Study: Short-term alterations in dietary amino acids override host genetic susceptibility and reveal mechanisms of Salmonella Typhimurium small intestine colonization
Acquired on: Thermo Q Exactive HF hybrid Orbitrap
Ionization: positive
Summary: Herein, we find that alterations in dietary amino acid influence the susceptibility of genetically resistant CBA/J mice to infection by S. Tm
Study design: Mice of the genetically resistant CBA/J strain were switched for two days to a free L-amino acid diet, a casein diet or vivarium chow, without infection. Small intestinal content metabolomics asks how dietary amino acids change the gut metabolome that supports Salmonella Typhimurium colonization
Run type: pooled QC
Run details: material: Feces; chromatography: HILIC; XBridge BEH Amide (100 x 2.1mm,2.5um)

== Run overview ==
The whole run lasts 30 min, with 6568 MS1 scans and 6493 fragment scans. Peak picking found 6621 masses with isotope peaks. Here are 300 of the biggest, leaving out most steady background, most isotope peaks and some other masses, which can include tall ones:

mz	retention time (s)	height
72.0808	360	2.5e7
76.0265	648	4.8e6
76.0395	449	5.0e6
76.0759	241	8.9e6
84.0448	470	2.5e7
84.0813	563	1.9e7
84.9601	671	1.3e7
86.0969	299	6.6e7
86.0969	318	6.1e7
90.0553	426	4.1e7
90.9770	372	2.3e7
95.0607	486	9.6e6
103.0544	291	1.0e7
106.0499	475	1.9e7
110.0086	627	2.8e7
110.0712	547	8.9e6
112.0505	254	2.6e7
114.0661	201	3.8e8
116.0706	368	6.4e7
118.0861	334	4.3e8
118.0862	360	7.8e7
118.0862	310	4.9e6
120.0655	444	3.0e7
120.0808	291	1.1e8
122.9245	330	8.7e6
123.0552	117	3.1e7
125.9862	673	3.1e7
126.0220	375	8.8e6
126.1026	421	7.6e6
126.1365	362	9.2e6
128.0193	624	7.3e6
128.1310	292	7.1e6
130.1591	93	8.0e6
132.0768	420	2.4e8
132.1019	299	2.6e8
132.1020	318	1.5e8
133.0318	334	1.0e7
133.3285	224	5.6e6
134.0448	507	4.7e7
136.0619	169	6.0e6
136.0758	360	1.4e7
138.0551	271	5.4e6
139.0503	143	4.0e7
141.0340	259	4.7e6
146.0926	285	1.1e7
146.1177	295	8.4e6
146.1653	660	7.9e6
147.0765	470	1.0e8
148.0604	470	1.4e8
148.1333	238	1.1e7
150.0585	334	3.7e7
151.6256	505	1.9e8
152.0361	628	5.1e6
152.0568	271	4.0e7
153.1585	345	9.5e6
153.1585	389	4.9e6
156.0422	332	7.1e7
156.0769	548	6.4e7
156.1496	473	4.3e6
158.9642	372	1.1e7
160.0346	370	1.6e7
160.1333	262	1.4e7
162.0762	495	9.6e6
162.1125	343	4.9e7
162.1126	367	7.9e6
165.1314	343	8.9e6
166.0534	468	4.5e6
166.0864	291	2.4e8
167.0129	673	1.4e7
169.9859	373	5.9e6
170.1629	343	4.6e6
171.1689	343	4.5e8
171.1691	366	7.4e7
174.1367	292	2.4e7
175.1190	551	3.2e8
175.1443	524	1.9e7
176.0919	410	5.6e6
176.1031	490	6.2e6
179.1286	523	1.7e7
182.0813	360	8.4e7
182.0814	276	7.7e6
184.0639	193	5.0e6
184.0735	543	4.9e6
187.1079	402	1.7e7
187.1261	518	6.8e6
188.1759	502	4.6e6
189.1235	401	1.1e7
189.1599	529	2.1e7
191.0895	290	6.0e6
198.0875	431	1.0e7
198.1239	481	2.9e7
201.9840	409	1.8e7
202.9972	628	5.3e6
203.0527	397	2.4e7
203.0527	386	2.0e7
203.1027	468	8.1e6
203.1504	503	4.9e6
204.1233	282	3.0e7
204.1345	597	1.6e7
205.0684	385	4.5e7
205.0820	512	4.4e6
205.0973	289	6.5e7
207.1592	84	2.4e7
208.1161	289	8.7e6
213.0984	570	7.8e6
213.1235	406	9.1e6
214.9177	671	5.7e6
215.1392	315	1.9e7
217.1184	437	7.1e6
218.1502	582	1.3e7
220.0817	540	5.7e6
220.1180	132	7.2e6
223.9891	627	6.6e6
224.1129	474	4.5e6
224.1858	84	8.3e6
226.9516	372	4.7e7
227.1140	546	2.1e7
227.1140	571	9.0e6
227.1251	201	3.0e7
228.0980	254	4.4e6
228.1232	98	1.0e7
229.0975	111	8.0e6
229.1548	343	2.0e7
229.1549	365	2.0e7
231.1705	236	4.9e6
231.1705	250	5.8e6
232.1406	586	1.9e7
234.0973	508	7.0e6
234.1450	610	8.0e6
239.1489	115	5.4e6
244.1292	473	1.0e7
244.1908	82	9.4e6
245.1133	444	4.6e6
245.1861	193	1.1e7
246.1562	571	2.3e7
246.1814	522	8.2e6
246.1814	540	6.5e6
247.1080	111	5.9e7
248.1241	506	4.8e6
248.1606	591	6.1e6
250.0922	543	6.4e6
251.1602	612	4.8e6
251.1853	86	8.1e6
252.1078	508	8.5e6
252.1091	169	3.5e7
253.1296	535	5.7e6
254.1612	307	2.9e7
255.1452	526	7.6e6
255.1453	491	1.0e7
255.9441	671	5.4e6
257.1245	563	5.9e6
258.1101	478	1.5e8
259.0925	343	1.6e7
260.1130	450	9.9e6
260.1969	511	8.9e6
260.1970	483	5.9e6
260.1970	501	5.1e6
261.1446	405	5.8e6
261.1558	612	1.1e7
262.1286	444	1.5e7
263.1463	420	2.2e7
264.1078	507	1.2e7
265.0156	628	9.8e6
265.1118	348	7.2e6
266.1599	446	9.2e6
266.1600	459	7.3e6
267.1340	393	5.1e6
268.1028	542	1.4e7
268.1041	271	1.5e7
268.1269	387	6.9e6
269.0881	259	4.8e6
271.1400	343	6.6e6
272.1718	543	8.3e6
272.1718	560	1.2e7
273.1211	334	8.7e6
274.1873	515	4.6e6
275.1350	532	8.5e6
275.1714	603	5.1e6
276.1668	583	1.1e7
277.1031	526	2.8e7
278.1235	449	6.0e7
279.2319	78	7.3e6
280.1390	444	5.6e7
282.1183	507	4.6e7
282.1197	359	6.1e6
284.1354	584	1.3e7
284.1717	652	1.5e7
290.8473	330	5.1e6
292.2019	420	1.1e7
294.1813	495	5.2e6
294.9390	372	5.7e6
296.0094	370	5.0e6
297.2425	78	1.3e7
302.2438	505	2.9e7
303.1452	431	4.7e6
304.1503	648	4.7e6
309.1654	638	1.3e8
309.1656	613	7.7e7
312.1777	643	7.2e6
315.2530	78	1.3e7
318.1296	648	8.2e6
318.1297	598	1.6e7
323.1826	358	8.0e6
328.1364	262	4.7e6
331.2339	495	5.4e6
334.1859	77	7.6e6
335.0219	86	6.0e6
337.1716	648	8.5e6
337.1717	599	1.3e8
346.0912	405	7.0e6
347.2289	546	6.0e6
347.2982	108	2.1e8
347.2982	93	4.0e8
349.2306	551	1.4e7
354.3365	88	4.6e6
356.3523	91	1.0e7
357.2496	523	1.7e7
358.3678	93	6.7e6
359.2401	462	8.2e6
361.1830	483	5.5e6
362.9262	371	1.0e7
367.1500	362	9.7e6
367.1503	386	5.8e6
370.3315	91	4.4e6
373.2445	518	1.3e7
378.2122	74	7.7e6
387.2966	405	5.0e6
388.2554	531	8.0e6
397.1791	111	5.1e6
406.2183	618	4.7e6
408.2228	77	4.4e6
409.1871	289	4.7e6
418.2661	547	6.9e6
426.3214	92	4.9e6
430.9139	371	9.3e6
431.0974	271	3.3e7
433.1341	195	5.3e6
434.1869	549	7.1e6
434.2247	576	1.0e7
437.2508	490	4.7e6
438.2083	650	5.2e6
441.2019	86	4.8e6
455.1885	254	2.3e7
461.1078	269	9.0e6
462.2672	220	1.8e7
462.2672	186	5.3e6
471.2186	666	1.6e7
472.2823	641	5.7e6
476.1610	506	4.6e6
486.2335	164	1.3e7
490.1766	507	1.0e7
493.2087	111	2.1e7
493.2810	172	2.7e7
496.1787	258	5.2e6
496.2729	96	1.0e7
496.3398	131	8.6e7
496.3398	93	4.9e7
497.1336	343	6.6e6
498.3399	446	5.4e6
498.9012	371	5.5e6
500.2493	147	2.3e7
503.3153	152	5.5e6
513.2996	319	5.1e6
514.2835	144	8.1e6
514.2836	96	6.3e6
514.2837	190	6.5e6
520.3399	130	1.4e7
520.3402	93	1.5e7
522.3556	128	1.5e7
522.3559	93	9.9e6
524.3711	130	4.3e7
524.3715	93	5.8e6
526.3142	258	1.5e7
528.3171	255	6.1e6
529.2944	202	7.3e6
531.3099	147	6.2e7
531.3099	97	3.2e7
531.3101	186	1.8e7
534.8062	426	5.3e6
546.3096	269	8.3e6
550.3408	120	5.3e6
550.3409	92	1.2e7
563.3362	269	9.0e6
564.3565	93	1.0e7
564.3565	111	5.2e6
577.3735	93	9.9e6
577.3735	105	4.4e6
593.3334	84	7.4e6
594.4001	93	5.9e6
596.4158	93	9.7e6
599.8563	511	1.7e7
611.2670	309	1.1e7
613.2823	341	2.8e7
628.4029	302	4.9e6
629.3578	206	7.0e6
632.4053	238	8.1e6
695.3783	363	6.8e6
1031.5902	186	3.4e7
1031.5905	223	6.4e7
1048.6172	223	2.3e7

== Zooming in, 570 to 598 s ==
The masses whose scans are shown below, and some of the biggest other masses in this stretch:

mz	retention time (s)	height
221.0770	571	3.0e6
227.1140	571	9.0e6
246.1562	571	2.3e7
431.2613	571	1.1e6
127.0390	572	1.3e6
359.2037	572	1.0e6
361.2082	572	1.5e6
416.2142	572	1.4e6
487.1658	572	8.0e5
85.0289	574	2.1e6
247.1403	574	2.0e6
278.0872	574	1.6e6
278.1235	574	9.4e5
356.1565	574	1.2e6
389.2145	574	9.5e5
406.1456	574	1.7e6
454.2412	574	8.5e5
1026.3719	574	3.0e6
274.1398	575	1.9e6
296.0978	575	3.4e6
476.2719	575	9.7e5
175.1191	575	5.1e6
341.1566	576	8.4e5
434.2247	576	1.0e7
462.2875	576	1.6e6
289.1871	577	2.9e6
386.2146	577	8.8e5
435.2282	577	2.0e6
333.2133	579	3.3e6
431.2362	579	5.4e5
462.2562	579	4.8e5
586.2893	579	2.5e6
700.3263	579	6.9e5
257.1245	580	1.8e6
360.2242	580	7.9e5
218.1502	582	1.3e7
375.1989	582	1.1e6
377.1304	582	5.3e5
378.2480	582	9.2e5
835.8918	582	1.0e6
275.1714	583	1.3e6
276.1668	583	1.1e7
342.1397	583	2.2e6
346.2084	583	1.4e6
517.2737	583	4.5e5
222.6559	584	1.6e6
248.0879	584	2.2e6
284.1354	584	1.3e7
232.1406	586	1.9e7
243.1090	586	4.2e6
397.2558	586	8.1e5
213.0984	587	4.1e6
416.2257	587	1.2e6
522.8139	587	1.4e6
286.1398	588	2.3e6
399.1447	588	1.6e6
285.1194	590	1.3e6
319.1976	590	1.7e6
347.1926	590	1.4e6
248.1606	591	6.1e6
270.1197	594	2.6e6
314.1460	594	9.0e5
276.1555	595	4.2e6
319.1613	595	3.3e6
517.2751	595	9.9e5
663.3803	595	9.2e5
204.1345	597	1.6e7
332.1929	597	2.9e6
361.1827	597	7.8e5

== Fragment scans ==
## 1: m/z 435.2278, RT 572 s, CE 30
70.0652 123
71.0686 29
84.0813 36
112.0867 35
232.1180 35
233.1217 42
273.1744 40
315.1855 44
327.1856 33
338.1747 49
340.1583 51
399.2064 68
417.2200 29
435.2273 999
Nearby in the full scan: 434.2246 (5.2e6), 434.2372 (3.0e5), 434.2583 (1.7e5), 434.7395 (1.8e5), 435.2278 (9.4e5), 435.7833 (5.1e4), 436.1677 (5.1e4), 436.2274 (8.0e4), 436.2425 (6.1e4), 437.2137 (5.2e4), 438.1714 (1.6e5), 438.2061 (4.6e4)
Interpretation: C17H32N5O8+; most likely C17H31N5O8 as [M+H]+. No structure assigned. Likely class: Carboxylic acids and derivatives. The selected precursor is its M+1 isotope peak.

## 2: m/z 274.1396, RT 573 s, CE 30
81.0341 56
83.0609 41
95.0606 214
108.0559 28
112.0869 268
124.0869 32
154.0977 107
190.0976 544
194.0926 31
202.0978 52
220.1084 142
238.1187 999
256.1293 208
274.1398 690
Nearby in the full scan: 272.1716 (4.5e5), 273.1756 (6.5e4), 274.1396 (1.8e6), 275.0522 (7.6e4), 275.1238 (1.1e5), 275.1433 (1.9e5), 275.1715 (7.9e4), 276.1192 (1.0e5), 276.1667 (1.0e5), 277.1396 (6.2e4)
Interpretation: C11H20N3O5+; most likely C11H19N3O5 as [M+H]+. No structure assigned.
Annotated peaks: 81.0341 C5H5O+ loss of C6H15N3O4 | 83.0609 C4H7N2+ loss of C7H13NO5 | 95.0606 C5H7N2+ loss of C6H13NO5 | 112.0869 C5H10N3+ loss of C6H10O5 | 154.0977 C7H12N3O+ loss of C4H8O4 | 190.0976 C10H12N3O+ | 202.0978 C11H12N3O+ | 220.1084 C11H14N3O2+ loss of 3 H2O | 238.1187 C11H16N3O3+ loss of 2 H2O | 256.1293 C11H18N3O4+ loss of H2O | 274.1398 precursor
Chance of each structure for C11H19N3O5 [M+H]+: O=CC(NCCc1c[nH]cn1)C(O)C(O)C(O)CO (in silico), p=0.08 | O=C(CNCCc1cnc[nH]1)C(O)C(O)C(O)CO (in silico), p=0.05 | something else, p=0.87

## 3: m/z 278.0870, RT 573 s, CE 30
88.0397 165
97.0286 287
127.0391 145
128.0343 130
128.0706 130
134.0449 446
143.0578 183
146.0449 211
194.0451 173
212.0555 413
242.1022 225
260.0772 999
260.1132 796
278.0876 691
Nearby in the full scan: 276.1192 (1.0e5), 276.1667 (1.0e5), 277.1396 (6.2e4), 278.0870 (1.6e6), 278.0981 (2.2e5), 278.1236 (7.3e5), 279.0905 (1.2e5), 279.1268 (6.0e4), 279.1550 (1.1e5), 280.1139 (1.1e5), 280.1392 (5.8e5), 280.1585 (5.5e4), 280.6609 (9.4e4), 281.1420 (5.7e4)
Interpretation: The ion is C10H16NO8+.
Annotated peaks: 88.0397 C3H6NO2+ loss of C7H10O6 | 97.0286 C5H5O2+ loss of C5H11NO6 | 127.0391 C6H7O3+ loss of C4H9NO5 | 128.0343 C5H6NO3+ loss of C5H10O5 | 128.0706 C6H10NO2+ loss of C4H6O6 | 134.0449 C4H8NO4+ loss of C6H8O4 | 146.0449 C5H8NO4+ loss of C5H8O4 | 194.0451 C9H8NO4+ | 212.0555 C9H10NO5+ | 260.0772 C10H14NO7+ loss of H2O | 278.0876 precursor

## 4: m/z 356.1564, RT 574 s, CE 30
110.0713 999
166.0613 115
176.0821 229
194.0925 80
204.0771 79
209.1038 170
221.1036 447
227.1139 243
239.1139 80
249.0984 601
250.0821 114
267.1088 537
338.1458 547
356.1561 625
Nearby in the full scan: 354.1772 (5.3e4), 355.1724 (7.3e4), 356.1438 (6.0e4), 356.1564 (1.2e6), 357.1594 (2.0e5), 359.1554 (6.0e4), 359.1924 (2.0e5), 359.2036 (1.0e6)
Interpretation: C14H22N5O6+; most likely C14H21N5O6 as [M+H]+. No structure assigned. Likely class: Polypeptides.
Annotated peaks: 110.0713 C5H8N3+ | 166.0613 C7H8N3O2+ loss of C7H14N2O4 | 176.0821 C9H10N3O+ loss of C5H12N2O5 | 194.0925 C9H12N3O2+ loss of C5H10N2O4 | 204.0771 C10H10N3O2+ loss of C4H12N2O4 | 209.1038 C9H13N4O2+ loss of C5H9NO4 | 221.1036 C10H13N4O2+ loss of C4H9NO4 | 227.1139 C9H15N4O3+ loss of C5H7NO3 | 239.1139 C10H15N4O3+ loss of C4H7NO3 | 249.0984 C11H13N4O3+ loss of C3H9NO3 | 250.0821 C11H12N3O4+ loss of C3H10N2O2 | 267.1088 C11H15N4O4+ loss of C3H7NO2 | 338.1458 C14H20N5O5+ loss of H2O | 356.1561 precursor
Chance of each structure for C14H21N5O6 [M+H]+: CC(NC(=O)C(Cc1cnc[nH]1)NC(=O)C(N)CCC(=O)O)C(=O)O, p=0.50 | something else, p=0.50

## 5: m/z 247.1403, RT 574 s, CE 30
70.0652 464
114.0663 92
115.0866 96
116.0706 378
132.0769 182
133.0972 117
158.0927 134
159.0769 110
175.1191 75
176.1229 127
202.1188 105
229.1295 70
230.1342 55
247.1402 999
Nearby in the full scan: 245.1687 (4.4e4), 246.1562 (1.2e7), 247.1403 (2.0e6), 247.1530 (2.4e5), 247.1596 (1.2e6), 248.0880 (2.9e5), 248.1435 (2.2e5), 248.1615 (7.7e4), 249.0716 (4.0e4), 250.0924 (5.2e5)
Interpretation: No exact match. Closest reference: Targinine, CNC(=N)NCCCC(N)C(=O)O ([M+H]+ 189.1346), shifted by +58.0055 (+C2H2O2). (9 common, 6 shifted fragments) Ion C9H19N4O4+, neutral C9H18N4O4. The scaffold is a hypothesis.
Annotated peaks: 70.0652 C4H8N+ loss of C5H11N3O4 | 115.0866 C5H11N2O+ loss of C4H8N2O3 | 116.0706 C5H10NO2+ loss of C4H9N3O2 | 132.0769 C4H10N3O2+ loss of C5H9NO2 | 133.0972 C5H13N2O2+ loss of C4H6N2O2 | 158.0927 C6H12N3O2+ loss of C3H7NO2 | 202.1188 C8H16N3O3+ loss of CH3NO | 229.1295 C9H17N4O3+ loss of H2O | 247.1402 precursor

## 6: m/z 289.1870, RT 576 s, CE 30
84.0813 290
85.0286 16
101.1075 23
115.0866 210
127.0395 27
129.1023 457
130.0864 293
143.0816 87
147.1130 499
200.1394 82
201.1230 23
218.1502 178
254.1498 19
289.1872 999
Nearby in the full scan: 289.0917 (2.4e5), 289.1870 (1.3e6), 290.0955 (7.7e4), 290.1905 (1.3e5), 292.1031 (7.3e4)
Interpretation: The ion is C12H25N4O4+.
Annotated peaks: 84.0813 C5H10N+ | 101.1075 C5H13N2+ loss of C7H12N2O4 | 115.0866 C5H11N2O+ loss of C7H14N2O3 | 127.0395 C6H7O3+ loss of C6H18N4O | 129.1023 C6H13N2O+ loss of C6H12N2O3 | 130.0864 C6H12NO2+ loss of C6H13N3O2 | 143.0816 C6H11N2O2+ loss of C6H14N2O2 | 147.1130 C6H15N2O2+ loss of C6H10N2O2 | 200.1394 C9H18N3O2+ loss of C3H7NO2 | 201.1230 C9H17N2O3+ loss of C3H8N2O | 218.1502 C9H20N3O3+ loss of C3H5NO | 289.1872 precursor

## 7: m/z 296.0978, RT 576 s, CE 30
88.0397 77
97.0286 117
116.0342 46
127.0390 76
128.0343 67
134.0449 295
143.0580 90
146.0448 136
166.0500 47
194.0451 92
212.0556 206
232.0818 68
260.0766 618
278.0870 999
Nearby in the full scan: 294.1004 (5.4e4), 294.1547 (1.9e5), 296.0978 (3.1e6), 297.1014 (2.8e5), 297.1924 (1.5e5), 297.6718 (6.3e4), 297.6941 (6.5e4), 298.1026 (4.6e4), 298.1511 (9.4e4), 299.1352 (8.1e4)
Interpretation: C10H18NO9+; most likely C10H17NO9 as [M+H]+. No structure assigned. Likely class: Carboxylic acids and derivatives.
Annotated peaks: 88.0397 C3H6NO2+ | 97.0286 C5H5O2+ loss of C5H13NO7 | 116.0342 C4H6NO3+ loss of C6H12O6 | 127.0390 C6H7O3+ loss of C4H11NO6 | 128.0343 C5H6NO3+ loss of C5H12O6 | 134.0449 C4H8NO4+ loss of C6H10O5 | 146.0448 C5H8NO4+ loss of C5H10O5 | 166.0500 C8H8NO3+ | 194.0451 C9H8NO4+ | 212.0556 C9H10NO5+ | 232.0818 C9H14NO6+ loss of CH2O2 + H2O | 260.0766 C10H14NO7+ loss of 2 H2O | 278.0870 C10H16NO8+ loss of H2O
Chance of each structure for C10H17NO9 [M+H]+: O=C(O)CC(NCC(=O)C(O)C(O)C(O)CO)C(=O)O, p=0.27 | O=C(O)CC(NCC1(O)OC(CO)C(O)C1O)C(=O)O, p=0.06 | something else, p=0.67

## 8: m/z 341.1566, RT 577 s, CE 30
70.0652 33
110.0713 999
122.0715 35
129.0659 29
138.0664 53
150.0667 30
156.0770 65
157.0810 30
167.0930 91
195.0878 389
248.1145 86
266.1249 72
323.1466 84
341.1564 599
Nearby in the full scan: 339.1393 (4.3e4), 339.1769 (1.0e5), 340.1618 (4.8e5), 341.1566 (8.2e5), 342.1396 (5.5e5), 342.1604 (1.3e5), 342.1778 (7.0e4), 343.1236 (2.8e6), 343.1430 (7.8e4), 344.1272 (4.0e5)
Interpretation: C13H21N6O5+; most likely C13H20N6O5 as [M+H]+. No structure assigned.
Annotated peaks: 110.0713 C5H8N3+ | 138.0664 C6H8N3O+ | 156.0770 C6H10N3O2+ loss of C7H11N3O3 | 167.0930 C7H11N4O+ loss of C6H10N2O4 | 195.0878 C8H11N4O2+ loss of C5H10N2O3 | 248.1145 C11H14N5O2+ loss of C2H7NO3 | 266.1249 C11H16N5O3+ loss of C2H5NO2 | 323.1466 C13H19N6O4+ loss of H2O | 341.1564 precursor
Chance of each structure for C13H20N6O5 [M+H]+: CC(NC(=O)CNC(=O)C(N)Cc1cnc[nH]1)C(=O)NCC(=O)O (in silico), p=0.20 | something else, p=0.80

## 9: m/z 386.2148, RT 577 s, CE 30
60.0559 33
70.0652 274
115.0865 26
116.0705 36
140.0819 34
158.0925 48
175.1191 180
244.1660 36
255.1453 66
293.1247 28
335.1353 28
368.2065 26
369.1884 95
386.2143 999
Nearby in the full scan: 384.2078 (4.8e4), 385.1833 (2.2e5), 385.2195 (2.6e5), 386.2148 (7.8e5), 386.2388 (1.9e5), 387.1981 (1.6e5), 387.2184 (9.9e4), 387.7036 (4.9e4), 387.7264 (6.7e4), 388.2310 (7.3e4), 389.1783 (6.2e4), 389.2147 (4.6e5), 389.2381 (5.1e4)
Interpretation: C15H28N7O5+; most likely C15H27N7O5 as [M+H]+. No structure assigned. Likely class: Polypeptides.
Annotated peaks: 70.0652 C4H8N+ | 115.0865 C5H11N2O+ | 116.0705 C5H10NO2+ | 140.0819 C6H10N3O+ | 158.0925 C6H12N3O2+ | 175.1191 C6H15N4O2+ | 244.1660 C11H22N3O3+ loss of C4H6N4O2 | 255.1453 C11H19N4O3+ loss of C4H9N3O2 | 293.1247 C13H17N4O4+ | 369.1884 C15H25N6O5+ loss of NH3 | 386.2143 precursor
Chance of each structure for C15H27N7O5 [M+H]+: asparagylprolylarginine, NC(=O)CC(N)C(=O)N1CCCC1C(=O)NC(CCCN=C(N)N)C(=O)O, p=0.44 | NCC(=O)NCC(=O)N1CCCC1C(=O)NC(CCCN=C(N)N)C(=O)O, p=0.06 | something else, p=0.50

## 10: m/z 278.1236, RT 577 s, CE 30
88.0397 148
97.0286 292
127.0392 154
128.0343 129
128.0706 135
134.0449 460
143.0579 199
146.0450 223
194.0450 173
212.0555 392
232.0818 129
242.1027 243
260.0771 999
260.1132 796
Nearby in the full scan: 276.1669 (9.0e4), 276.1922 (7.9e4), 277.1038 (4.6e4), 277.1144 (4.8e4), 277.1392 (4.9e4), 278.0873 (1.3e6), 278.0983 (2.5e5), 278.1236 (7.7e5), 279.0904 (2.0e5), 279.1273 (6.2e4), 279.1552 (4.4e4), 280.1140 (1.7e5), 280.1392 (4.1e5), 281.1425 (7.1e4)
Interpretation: C11H20NO7+; most likely C11H19NO7 as [M+H]+. No structure assigned. The spectrum may be mixed.
Annotated peaks: 88.0397 C3H6NO2+ loss of C8H14O5 | 97.0286 C5H5O2+ loss of C6H15NO5 | 127.0392 C6H7O3+ loss of C5H13NO4 | 128.0343 C5H6NO3+ loss of C6H14O4 | 128.0706 C6H10NO2+ loss of C5H10O5 | 134.0449 C4H8NO4+ loss of C7H12O3 | 146.0450 C5H8NO4+ loss of C6H12O3 | 194.0450 C9H8NO4+ | 212.0555 C9H10NO5+ | 232.0818 C9H14NO6+ loss of C2H6O | 242.1027 C11H16NO5+ loss of 2 H2O | 260.1132 C11H18NO6+ loss of H2O

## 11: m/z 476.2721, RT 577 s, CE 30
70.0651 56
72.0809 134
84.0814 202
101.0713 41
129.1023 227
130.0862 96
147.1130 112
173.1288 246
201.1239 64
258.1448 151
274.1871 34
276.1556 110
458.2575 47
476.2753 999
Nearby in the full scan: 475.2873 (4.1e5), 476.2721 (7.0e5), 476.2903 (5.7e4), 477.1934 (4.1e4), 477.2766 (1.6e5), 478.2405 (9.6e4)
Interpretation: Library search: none. No formula scored well. Fragments with one fitting formula: 173.1288 C8H17N2O2+, 147.1130 C6H15N2O2+, 130.0862 C6H12NO2+, 129.1023 C6H13N2O+, 101.0713 C4H9N2O+, 72.0809 C4H10N+, 70.0651 C4H8N+.

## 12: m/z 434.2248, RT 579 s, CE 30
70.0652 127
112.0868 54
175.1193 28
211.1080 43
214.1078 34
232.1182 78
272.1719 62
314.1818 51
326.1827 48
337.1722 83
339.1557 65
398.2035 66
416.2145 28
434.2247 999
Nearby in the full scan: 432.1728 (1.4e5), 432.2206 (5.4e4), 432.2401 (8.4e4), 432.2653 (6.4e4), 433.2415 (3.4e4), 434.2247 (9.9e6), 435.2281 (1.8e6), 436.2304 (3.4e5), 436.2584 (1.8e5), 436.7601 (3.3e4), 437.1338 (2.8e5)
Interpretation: C17H32N5O8+; most likely C17H31N5O8 as [M+H]+. No structure assigned.
Annotated peaks: 70.0652 C4H8N+ | 112.0868 C5H10N3+ | 175.1193 C6H15N4O2+ | 211.1080 C10H15N2O3+ | 214.1078 C10H16NO4+ | 232.1182 C10H18NO5+ | 272.1719 C11H22N5O3+ loss of C6H10O5 | 326.1827 C14H24N5O4+ loss of C3H8O4 | 337.1722 C12H25N4O7+ loss of C5H7NO | 339.1557 C16H23N2O6+ | 398.2035 C17H28N5O6+ loss of 2 H2O | 416.2145 C17H30N5O7+ loss of H2O | 434.2247 precursor

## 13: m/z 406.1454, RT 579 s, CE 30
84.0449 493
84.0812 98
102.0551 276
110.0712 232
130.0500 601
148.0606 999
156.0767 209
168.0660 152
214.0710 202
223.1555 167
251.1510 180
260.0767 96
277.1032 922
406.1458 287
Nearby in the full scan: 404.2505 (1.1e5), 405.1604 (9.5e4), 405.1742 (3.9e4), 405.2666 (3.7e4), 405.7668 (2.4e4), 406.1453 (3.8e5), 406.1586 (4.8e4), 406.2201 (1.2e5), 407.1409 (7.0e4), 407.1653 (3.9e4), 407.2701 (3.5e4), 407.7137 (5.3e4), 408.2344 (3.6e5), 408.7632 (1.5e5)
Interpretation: Tentatively H-gamma-Glu-gamma-Glu-Glu-OH, NC(CCC(=O)NC(CCC(=O)NC(CCC(=O)O)C(=O)O)C(=O)O)C(=O)O (C15H23N3O10, [M+H]+). Likely class: Carboxylic acids and derivatives.
Annotated peaks: 84.0449 C4H6NO+ | 84.0812 C5H10N+ | 102.0551 C4H8NO2+ | 110.0712 C5H8N3+ | 130.0500 C5H8NO3+ | 148.0606 C5H10NO4+ | 156.0767 C6H10N3O2+ | 168.0660 C8H10NO3+ | 214.0710 C9H12NO5+ loss of C6H12N2O5 | 251.1510 C14H21NO3+• | 260.0767 C10H14NO7+ loss of C5H10N2O3 | 277.1032 C10H17N2O7+ loss of C5H7NO3 | 406.1458 precursor
Chance of each structure for C15H23N3O10 [M+H]+: H-gamma-Glu-gamma-Glu-Glu-OH, NC(CCC(=O)NC(CCC(=O)NC(CCC(=O)O)C(=O)O)C(=O)O)C(=O)O, p=0.53 | H-Glu-Glu-Glu-OH, NC(CCC(=O)O)C(=O)NC(CCC(=O)O)C(=O)NC(CCC(=O)O)C(=O)O, p=0.06 | NC(CCC(=O)NC(CCC(=O)O)C(=O)NC(CCC(=O)O)C(=O)O)C(=O)O, p=0.05 | NC(CCC(=O)O)C(=O)NC(CCC(=O)NC(CCC(=O)O)C(=O)O)C(=O)O, p=0.03 | something else, p=0.33

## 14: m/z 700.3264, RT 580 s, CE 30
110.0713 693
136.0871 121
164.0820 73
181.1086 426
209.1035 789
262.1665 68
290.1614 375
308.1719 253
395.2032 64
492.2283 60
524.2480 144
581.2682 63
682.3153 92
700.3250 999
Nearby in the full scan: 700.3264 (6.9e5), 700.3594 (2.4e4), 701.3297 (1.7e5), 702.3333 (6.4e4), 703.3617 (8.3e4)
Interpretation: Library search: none. Ranked ion formulas (unconfirmed): C37H43FN7O6+, score 0.43; C34H44F2N7O7+, score 0.43; C28H46N9O12+, score 0.11. Precursor loses H2O to 682.3153. Fragments with one fitting formula: 136.0871 C7H10N3+, 110.0713 C5H8N3+.

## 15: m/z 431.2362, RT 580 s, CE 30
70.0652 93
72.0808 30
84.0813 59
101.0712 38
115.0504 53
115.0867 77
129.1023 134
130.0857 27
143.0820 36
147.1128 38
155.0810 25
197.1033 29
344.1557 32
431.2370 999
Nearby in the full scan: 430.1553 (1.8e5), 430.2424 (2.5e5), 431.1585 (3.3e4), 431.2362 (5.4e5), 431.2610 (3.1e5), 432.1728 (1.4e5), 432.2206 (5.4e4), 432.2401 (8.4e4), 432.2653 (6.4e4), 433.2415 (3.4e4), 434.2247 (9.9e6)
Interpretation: Ion formula probably C16H31N8O6+. This spectrum alone may not be enough to confirm it.
Annotated peaks: 70.0652 C4H8N+ | 72.0808 C4H10N+ | 84.0813 C5H10N+ | 101.0712 C4H9N2O+ | 115.0504 C4H7N2O2+ | 115.0867 C5H11N2O+ | 129.1023 C6H13N2O+ | 130.0857 C6H12NO2+ | 143.0820 C6H11N2O2+ | 147.1128 C6H15N2O2+ | 155.0810 C7H11N2O2+ | 197.1033 C8H13N4O2+ | 344.1557 C11H20N8O5+• | 431.2370 precursor

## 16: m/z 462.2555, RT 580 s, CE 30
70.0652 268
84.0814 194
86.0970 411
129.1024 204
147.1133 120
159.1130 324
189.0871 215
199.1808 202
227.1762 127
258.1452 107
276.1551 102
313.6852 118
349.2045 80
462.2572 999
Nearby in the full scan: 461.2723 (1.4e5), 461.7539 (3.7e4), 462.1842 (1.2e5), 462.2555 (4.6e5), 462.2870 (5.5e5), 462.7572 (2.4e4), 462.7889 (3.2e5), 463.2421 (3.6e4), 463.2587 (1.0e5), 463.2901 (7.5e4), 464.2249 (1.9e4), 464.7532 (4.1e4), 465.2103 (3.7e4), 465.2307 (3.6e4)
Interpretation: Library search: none. No formula scored well. Fragments with one fitting formula: 159.1130 C7H15N2O2+, 147.1133 C6H15N2O2+, 129.1024 C6H13N2O+, 70.0652 C4H8N+. The spectrum may be mixed.

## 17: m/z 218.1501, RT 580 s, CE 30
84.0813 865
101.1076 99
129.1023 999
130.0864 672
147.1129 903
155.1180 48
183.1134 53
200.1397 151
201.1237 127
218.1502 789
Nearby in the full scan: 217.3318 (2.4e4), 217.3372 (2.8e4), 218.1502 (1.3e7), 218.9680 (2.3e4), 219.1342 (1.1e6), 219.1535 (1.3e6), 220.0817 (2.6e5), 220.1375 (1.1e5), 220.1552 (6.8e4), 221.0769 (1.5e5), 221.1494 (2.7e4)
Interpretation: The ion is C9H20N3O3+.
Annotated peaks: 84.0813 C5H10N+ loss of C4H10N2O3 | 101.1076 C5H13N2+ loss of C4H7NO3 | 129.1023 C6H13N2O+ loss of C3H7NO2 | 130.0864 C6H12NO2+ loss of C3H8N2O | 147.1129 C6H15N2O2+ loss of C3H5NO | 155.1180 C8H15N2O+ loss of CH5NO2 | 183.1134 C9H15N2O2+ loss of H2O + NH3 | 200.1397 C9H18N3O2+ loss of H2O | 201.1237 C9H17N2O3+ loss of NH3 | 218.1502 precursor

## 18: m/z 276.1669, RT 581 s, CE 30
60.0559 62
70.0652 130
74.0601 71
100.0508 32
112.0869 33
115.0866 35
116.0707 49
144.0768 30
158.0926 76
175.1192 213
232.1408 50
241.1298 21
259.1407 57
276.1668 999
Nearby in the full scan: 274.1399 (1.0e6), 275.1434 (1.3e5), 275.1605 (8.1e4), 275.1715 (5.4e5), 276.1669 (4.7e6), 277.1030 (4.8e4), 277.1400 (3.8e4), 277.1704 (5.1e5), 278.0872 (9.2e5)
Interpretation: Level 3: related to the [M+H]+ ion of Valylarginine, CC(C)C(N)C(=O)NC(CCCN=C(N)N)C(=O)O, with +O -CH2 (+1.9793 Da). 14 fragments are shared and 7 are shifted. Likely C10H21N5O4, observed as [M+H]+. The link is tentative.
Annotated peaks: 70.0652 C4H8N+ | 74.0601 C3H8NO+ | 112.0869 C5H10N3+ loss of C5H12N2O4 | 115.0866 C5H11N2O+ loss of C5H11N3O3 | 116.0707 C5H10NO2+ loss of C5H12N4O2 | 144.0768 C5H10N3O2+ loss of C5H12N2O2 | 158.0926 C6H12N3O2+ loss of C4H10N2O2 | 175.1192 C6H15N4O2+ loss of C4H7NO2 | 241.1298 C10H17N4O3+ loss of H2O + NH3 | 259.1407 C10H19N4O4+ loss of NH3 | 276.1668 precursor

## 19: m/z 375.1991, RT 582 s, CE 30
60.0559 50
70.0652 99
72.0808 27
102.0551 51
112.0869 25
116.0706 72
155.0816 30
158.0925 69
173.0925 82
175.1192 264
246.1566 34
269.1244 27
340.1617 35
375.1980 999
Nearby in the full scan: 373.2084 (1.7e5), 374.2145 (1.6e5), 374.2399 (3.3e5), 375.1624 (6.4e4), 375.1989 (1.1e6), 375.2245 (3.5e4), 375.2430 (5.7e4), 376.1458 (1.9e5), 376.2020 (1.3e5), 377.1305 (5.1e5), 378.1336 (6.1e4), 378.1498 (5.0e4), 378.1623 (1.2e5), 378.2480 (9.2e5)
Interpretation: C14H27N6O6+; most likely C14H26N6O6 as [M+H]+. No structure assigned. Likely class: Polypeptides.
Annotated peaks: 70.0652 C4H8N+ | 72.0808 C4H10N+ | 102.0551 C4H8NO2+ | 112.0869 C5H10N3+ | 116.0706 C5H10NO2+ | 155.0816 C7H11N2O2+ | 158.0925 C6H12N3O2+ | 173.0925 C7H13N2O3+ | 175.1192 C6H15N4O2+ | 246.1566 C9H20N5O3+ loss of C5H7NO3 | 269.1244 C11H17N4O4+ loss of C3H10N2O2 | 340.1617 C14H22N5O5+ loss of H2O + NH3 | 375.1980 precursor

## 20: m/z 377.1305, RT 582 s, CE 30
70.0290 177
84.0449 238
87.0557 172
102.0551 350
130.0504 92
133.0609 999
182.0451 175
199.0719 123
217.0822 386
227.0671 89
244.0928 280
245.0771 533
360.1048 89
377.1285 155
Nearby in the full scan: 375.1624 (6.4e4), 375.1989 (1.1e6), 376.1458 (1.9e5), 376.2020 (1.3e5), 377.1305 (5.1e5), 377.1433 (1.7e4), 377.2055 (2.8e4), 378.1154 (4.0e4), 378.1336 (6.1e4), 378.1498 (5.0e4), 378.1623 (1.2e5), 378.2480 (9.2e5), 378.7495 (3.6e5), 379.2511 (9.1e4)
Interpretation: C13H21N4O9+; most likely C13H20N4O9 as [M+H]+. No structure assigned.
Annotated peaks: 70.0290 C3H4NO+ | 84.0449 C4H6NO+ | 87.0557 C3H7N2O+ | 102.0551 C4H8NO2+ | 130.0504 C5H8NO3+ | 133.0609 C4H9N2O3+ | 182.0451 C8H8NO4+ loss of C5H13N3O5 | 199.0719 C8H11N2O4+ loss of C5H10N2O5 | 217.0822 C8H13N2O5+ loss of C5H8N2O4 | 227.0671 C9H11N2O5+ loss of C4H10N2O4 | 244.0928 C9H14N3O5+ loss of C4H7NO4 | 245.0771 C9H13N2O6+ loss of C4H8N2O3 | 360.1048 C13H18N3O9+ loss of NH3 | 377.1285 precursor
Chance of each structure for C13H20N4O9 [M+H]+: Asp-Glu-Asn, NC(=O)CC(NC(=O)C(CCC(=O)O)NC(=O)C(N)CC(=O)O)C(=O)O, p=0.46 | Glu-Asp-Asn, NC(=O)CC(NC(=O)C(CC(=O)O)NC(=O)C(N)CCC(=O)O)C(=O)O, p=0.03 | something else, p=0.51

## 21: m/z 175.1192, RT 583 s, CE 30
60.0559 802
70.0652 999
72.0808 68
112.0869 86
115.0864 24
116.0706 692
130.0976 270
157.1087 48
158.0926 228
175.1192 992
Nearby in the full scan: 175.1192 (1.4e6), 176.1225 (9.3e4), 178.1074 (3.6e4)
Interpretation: [M+H]+, C6H14N4O2, N=C(N)NCCCC(N)C(=O)O, Arginine [level 2]. Class: Carboxylic acids and derivatives.
Annotated peaks: 70.0652 C4H8N+ loss of C2H7N3O2 | 72.0808 C4H10N+ loss of C2H5N3O2 | 112.0869 C5H10N3+ loss of CH5NO2 | 115.0864 C5H11N2O+ loss of CH4N2O | 116.0706 C5H10NO2+ loss of CH5N3 | 130.0976 C5H12N3O+ loss of CH3NO | 157.1087 C6H13N4O+ loss of H2O | 158.0926 C6H12N3O2+ loss of NH3 | 175.1192 precursor

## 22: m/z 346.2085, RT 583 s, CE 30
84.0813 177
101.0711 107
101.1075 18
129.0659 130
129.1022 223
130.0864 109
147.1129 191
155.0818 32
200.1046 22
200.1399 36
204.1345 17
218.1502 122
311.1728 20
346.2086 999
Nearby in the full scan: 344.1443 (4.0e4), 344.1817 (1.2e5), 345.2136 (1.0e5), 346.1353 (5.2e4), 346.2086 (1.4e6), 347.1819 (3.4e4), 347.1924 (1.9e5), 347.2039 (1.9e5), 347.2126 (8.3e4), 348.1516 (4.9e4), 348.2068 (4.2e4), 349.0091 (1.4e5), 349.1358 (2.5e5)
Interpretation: C14H28N5O5+; most likely C14H27N5O5 as [M+H]+. No structure assigned.
Annotated peaks: 84.0813 C5H10N+ | 101.0711 C4H9N2O+ | 101.1075 C5H13N2+ | 129.0659 C5H9N2O2+ | 129.1022 C6H13N2O+ | 130.0864 C6H12NO2+ | 147.1129 C6H15N2O2+ loss of C8H13N3O3 | 155.0818 C7H11N2O2+ loss of C7H17N3O3 | 200.1399 C9H18N3O2+ loss of C5H10N2O3 | 204.1345 C8H18N3O3+ loss of C6H10N2O2 | 218.1502 C9H20N3O3+ loss of C5H8N2O2 | 346.2086 precursor
Chance of each structure for C14H27N5O5 [M+H]+: CC(N)C(=O)NCC(=O)NC(C)C(=O)NC(CCCCN)C(=O)O (in silico), p=0.18 | something else, p=0.82

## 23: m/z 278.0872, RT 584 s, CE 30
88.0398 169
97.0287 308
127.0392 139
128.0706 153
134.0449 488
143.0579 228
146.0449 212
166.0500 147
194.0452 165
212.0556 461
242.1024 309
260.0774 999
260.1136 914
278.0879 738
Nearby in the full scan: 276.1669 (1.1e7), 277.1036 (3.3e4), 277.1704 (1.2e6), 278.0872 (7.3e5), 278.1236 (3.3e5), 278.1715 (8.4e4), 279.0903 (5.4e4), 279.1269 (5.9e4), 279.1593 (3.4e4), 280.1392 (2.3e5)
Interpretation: Appears at about the same time as scan 7, and together they fit one molecule, C10H17NO9, as [M+H]+ there and [M+H-H2O]+ here. So this ion is probably C10H16NO8+.
Annotated peaks: 88.0398 C3H6NO2+ loss of C7H10O6 | 97.0287 C5H5O2+ loss of C5H11NO6 | 127.0392 C6H7O3+ loss of C4H9NO5 | 128.0706 C6H10NO2+ loss of C4H6O6 | 134.0449 C4H8NO4+ loss of C6H8O4 | 146.0449 C5H8NO4+ loss of C5H8O4 | 166.0500 C8H8NO3+ | 194.0452 C9H8NO4+ | 212.0556 C9H10NO5+ | 260.0774 C10H14NO7+ loss of H2O | 278.0879 precursor
Chance of each structure for C10H17NO9 [M+H-H2O]+: O=C(O)CC(NCC(=O)C(O)C(O)C(O)CO)C(=O)O, p=0.45 | O=C(O)CC(NCC1(O)OC(CO)C(O)C1O)C(=O)O, p=0.10 | O=CC(NC(CC(=O)O)C(=O)O)C(O)C(O)C(O)CO, p=0.08 | something else, p=0.37

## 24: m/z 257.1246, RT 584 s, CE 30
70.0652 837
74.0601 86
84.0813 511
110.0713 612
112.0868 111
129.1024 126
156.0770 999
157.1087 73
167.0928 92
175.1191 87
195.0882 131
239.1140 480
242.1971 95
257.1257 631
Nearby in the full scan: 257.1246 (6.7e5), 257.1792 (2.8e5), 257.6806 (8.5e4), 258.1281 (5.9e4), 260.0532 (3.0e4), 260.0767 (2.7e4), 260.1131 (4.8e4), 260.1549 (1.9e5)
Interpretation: C10H17N4O4+; most likely C10H16N4O4 as [M+H]+. No structure assigned. Likely class: Carboxylic acids and derivatives.
Annotated peaks: 70.0652 C4H8N+ loss of C6H9N3O4 | 74.0601 C3H8NO+ loss of C7H9N3O3 | 84.0813 C5H10N+ loss of C5H7N3O4 | 110.0713 C5H8N3+ loss of C5H9NO4 | 112.0868 C5H10N3+ loss of C5H7NO4 | 129.1024 C6H13N2O+ loss of C4H4N2O3 | 156.0770 C6H10N3O2+ loss of C4H7NO2 | 157.1087 C6H13N4O+ loss of C4H4O3 | 167.0928 C7H11N4O+ loss of C3H6O3 | 175.1191 C6H15N4O2+ loss of C4H2O2 | 195.0882 C8H11N4O2+ loss of C2H6O2 | 239.1140 C10H15N4O3+ loss of H2O | 257.1257 precursor
Chance of each structure for C10H16N4O4 [M+H]+: Thr-His, CC(O)C(N)C(=O)NC(Cc1cnc[nH]1)C(=O)O, p=0.44 | something else, p=0.56

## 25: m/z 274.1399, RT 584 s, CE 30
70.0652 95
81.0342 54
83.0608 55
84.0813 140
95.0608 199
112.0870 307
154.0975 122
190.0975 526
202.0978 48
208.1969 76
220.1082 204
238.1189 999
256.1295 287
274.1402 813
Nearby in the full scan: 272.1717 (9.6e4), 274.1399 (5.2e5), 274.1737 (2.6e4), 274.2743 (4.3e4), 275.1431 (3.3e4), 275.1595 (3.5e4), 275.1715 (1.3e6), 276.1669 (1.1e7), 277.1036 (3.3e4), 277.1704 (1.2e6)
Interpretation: The ion is C11H20N3O5+.
Annotated peaks: 70.0652 C4H8N+ | 81.0342 C5H5O+ loss of C6H15N3O4 | 83.0608 C4H7N2+ loss of C7H13NO5 | 84.0813 C5H10N+ loss of C6H10N2O5 | 95.0608 C5H7N2+ loss of C6H13NO5 | 112.0870 C5H10N3+ loss of C6H10O5 | 154.0975 C7H12N3O+ loss of C4H8O4 | 190.0975 C10H12N3O+ | 202.0978 C11H12N3O+ | 220.1082 C11H14N3O2+ loss of 3 H2O | 238.1189 C11H16N3O3+ loss of 2 H2O | 256.1295 C11H18N3O4+ loss of H2O | 274.1402 precursor

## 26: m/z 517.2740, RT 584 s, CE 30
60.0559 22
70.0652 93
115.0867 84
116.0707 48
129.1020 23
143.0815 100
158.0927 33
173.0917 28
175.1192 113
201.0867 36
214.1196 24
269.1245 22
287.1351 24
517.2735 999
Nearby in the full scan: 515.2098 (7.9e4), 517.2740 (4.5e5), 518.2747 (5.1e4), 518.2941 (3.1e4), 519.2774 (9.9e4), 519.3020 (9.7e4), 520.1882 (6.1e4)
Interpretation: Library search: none. No formula scored well. Fragments with one fitting formula: 158.0927 C6H12N3O2+, 143.0815 C6H11N2O2+, 129.1020 C6H13N2O+, 116.0707 C5H10NO2+, 115.0867 C5H11N2O+, 70.0652 C4H8N+.

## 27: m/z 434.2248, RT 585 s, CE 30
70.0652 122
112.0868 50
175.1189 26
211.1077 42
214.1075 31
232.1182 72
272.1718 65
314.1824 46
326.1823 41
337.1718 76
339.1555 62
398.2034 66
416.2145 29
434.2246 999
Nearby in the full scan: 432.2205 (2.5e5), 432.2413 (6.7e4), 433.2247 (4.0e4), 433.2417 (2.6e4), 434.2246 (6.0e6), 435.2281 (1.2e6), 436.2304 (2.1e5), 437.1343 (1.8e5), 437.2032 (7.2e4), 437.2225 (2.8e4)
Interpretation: C17H32N5O8+; most likely C17H31N5O8 as [M+H]+. No structure assigned.
Annotated peaks: 70.0652 C4H8N+ | 112.0868 C5H10N3+ | 175.1189 C6H15N4O2+ | 211.1077 C10H15N2O3+ | 214.1075 C10H16NO4+ | 232.1182 C10H18NO5+ | 272.1718 C11H22N5O3+ loss of C6H10O5 | 314.1824 C13H24N5O4+ loss of C4H8O4 | 326.1823 C14H24N5O4+ loss of C3H8O4 | 337.1718 C12H25N4O7+ loss of C5H7NO | 339.1555 C16H23N2O6+ | 398.2034 C17H28N5O6+ loss of 2 H2O | 416.2145 C17H30N5O7+ loss of H2O | 434.2246 precursor

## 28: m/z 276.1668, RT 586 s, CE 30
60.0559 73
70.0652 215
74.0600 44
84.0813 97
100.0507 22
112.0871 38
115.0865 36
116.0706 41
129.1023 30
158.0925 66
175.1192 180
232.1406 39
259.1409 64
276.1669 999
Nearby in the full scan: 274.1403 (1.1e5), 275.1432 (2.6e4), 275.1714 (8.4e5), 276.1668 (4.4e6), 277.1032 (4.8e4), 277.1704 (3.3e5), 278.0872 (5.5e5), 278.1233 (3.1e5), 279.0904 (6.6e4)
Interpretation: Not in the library, but it fragments like Valylarginine (CC(C)C(N)C(=O)NC(CCCN=C(N)N)C(=O)O) offset by +1.9793 = +O -CH2. 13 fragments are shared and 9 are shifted. Ion C10H22N5O4+, neutral C10H21N5O4. The link is tentative.
Annotated peaks: 70.0652 C4H8N+ | 74.0600 C3H8NO+ | 84.0813 C5H10N+ loss of C5H12N4O4 | 112.0871 C5H10N3+ loss of C5H12N2O4 | 115.0865 C5H11N2O+ loss of C5H11N3O3 | 116.0706 C5H10NO2+ loss of C5H12N4O2 | 129.1023 C6H13N2O+ loss of C4H9N3O3 | 158.0925 C6H12N3O2+ loss of C4H10N2O2 | 175.1192 C6H15N4O2+ loss of C4H7NO2 | 259.1409 C10H19N4O4+ loss of NH3 | 276.1669 precursor

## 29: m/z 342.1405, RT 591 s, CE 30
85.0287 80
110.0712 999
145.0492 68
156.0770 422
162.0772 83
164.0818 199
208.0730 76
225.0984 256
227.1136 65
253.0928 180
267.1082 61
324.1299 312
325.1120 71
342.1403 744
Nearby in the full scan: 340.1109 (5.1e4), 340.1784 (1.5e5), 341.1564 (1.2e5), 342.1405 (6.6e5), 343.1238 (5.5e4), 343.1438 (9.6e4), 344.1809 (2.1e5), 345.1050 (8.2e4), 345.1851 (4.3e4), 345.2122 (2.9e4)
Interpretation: [M+H]+ of C13H19N5O6; a weak lead is CC(NC(=O)C(N)CC(=O)O)C(=O)NC(Cc1cnc[nH]1)C(=O)O or something close to it.
Annotated peaks: 85.0287 C4H5O2+ | 110.0712 C5H8N3+ | 145.0492 C6H9O4+ loss of C7H11N5O2 | 156.0770 C6H10N3O2+ loss of C7H10N2O4 | 162.0772 C7H8N5+ loss of C6H12O6 | 164.0818 C8H10N3O+ loss of C5H10N2O5 | 225.0984 C9H13N4O3+ loss of C4H7NO3 | 227.1136 C9H15N4O3+ loss of C4H5NO3 | 253.0928 C10H13N4O4+ loss of C3H7NO2 | 267.1082 C11H15N4O4+ loss of C2H5NO2 | 324.1299 C13H18N5O5+ loss of H2O | 342.1403 precursor

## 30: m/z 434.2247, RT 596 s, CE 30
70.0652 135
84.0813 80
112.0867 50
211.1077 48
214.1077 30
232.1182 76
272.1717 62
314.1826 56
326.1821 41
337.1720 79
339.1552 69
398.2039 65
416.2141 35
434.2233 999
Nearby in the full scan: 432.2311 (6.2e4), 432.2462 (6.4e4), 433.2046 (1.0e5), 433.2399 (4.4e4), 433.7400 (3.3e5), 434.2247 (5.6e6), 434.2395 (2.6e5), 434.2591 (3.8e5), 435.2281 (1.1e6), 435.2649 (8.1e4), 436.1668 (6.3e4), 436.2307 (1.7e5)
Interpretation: C17H32N5O8+; most likely C17H31N5O8 as [M+H]+. No structure assigned. Likely class: Carboxylic acids and derivatives.
Annotated peaks: 70.0652 C4H8N+ | 84.0813 C5H10N+ | 112.0867 C5H10N3+ | 211.1077 C10H15N2O3+ | 214.1077 C10H16NO4+ | 232.1182 C10H18NO5+ | 272.1717 C11H22N5O3+ loss of C6H10O5 | 314.1826 C13H24N5O4+ loss of C4H8O4 | 337.1720 C12H25N4O7+ loss of C5H7NO | 339.1552 C16H23N2O6+ | 398.2039 C17H28N5O6+ loss of 2 H2O | 416.2141 C17H30N5O7+ loss of H2O | 434.2233 precursor

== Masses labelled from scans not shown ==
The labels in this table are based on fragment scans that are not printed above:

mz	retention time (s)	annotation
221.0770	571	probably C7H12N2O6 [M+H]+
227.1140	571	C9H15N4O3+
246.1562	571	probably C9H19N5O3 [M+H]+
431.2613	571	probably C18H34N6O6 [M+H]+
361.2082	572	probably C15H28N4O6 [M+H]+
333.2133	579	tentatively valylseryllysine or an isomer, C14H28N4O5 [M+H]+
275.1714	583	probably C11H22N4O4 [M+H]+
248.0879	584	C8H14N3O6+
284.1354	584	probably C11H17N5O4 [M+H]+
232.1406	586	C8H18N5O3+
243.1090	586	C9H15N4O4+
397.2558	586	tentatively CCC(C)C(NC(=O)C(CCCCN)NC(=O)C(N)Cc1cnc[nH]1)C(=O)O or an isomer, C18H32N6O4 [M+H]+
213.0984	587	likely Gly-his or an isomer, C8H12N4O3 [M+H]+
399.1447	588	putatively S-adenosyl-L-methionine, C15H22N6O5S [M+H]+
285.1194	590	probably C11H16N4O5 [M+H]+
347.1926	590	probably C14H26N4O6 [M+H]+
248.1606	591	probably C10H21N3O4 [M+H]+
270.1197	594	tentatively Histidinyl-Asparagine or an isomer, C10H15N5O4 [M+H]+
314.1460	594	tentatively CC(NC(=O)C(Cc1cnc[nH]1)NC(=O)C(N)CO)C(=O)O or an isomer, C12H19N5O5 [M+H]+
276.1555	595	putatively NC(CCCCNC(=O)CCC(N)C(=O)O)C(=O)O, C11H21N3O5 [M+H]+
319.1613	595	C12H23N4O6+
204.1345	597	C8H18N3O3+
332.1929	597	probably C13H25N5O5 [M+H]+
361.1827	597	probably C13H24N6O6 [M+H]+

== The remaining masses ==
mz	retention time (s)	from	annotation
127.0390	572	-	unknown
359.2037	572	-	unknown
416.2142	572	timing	probably [M+H-H2O]+ of the molecule that gives 434.2247 (C17H31N5O8)
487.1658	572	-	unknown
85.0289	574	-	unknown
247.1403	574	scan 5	probably C9H18N4O4 [M+H]+
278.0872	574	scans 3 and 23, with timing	probably [M+H-H2O]+ of the molecule that gives 296.0978 (C10H17NO9)
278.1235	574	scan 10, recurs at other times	probably C11H19NO7 [M+H]+ (the spectrum may be mixed) (perhaps background, or a peak's tail)
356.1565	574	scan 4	probably C14H21N5O6 [M+H]+
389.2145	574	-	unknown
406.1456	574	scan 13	tentatively H-gamma-Glu-gamma-Glu-Glu-OH, C15H23N3O10 [M+H]+
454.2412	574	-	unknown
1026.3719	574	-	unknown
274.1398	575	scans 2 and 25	probably C11H19N3O5 [M+H]+
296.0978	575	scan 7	probably C10H17NO9 [M+H]+
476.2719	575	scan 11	unknown
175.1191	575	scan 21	putatively Arginine, C6H14N4O2 [M+H]+
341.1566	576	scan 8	probably C13H20N6O5 [M+H]+
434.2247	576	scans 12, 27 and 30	probably C17H31N5O8 [M+H]+
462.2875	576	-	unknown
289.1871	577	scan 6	C12H25N4O4+
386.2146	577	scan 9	probably C15H27N7O5 [M+H]+
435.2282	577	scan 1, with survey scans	probably an isotope peak of 434.2247
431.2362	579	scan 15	tentatively C16H31N8O6+
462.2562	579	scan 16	unknown
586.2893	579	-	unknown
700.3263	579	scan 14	unknown
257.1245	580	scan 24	probably C10H16N4O4 [M+H]+
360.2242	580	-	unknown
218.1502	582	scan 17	C9H20N3O3+
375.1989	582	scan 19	probably C14H26N6O6 [M+H]+
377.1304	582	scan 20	probably C13H20N4O9 [M+H]+
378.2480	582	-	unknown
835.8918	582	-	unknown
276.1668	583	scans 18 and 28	probably C10H21N5O4 [M+H]+
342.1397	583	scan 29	tentatively CC(NC(=O)C(N)CC(=O)O)C(=O)NC(Cc1cnc[nH]1)C(=O)O or an isomer, C13H19N5O6 [M+H]+
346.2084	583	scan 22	probably C14H27N5O5 [M+H]+
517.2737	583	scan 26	unknown
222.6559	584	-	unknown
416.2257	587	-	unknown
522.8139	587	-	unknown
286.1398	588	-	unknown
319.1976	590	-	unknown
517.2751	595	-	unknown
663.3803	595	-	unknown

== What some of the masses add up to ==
- At 575 s, 2 masses probably come from one molecule, C10H17NO9: 296.0978 [M+H]+ and 278.0872 [M+H-H2O]+.
- At 576 s, 2 masses probably come from one molecule, C17H31N5O8: 434.2247 [M+H]+ and 416.2142 [M+H-H2O]+.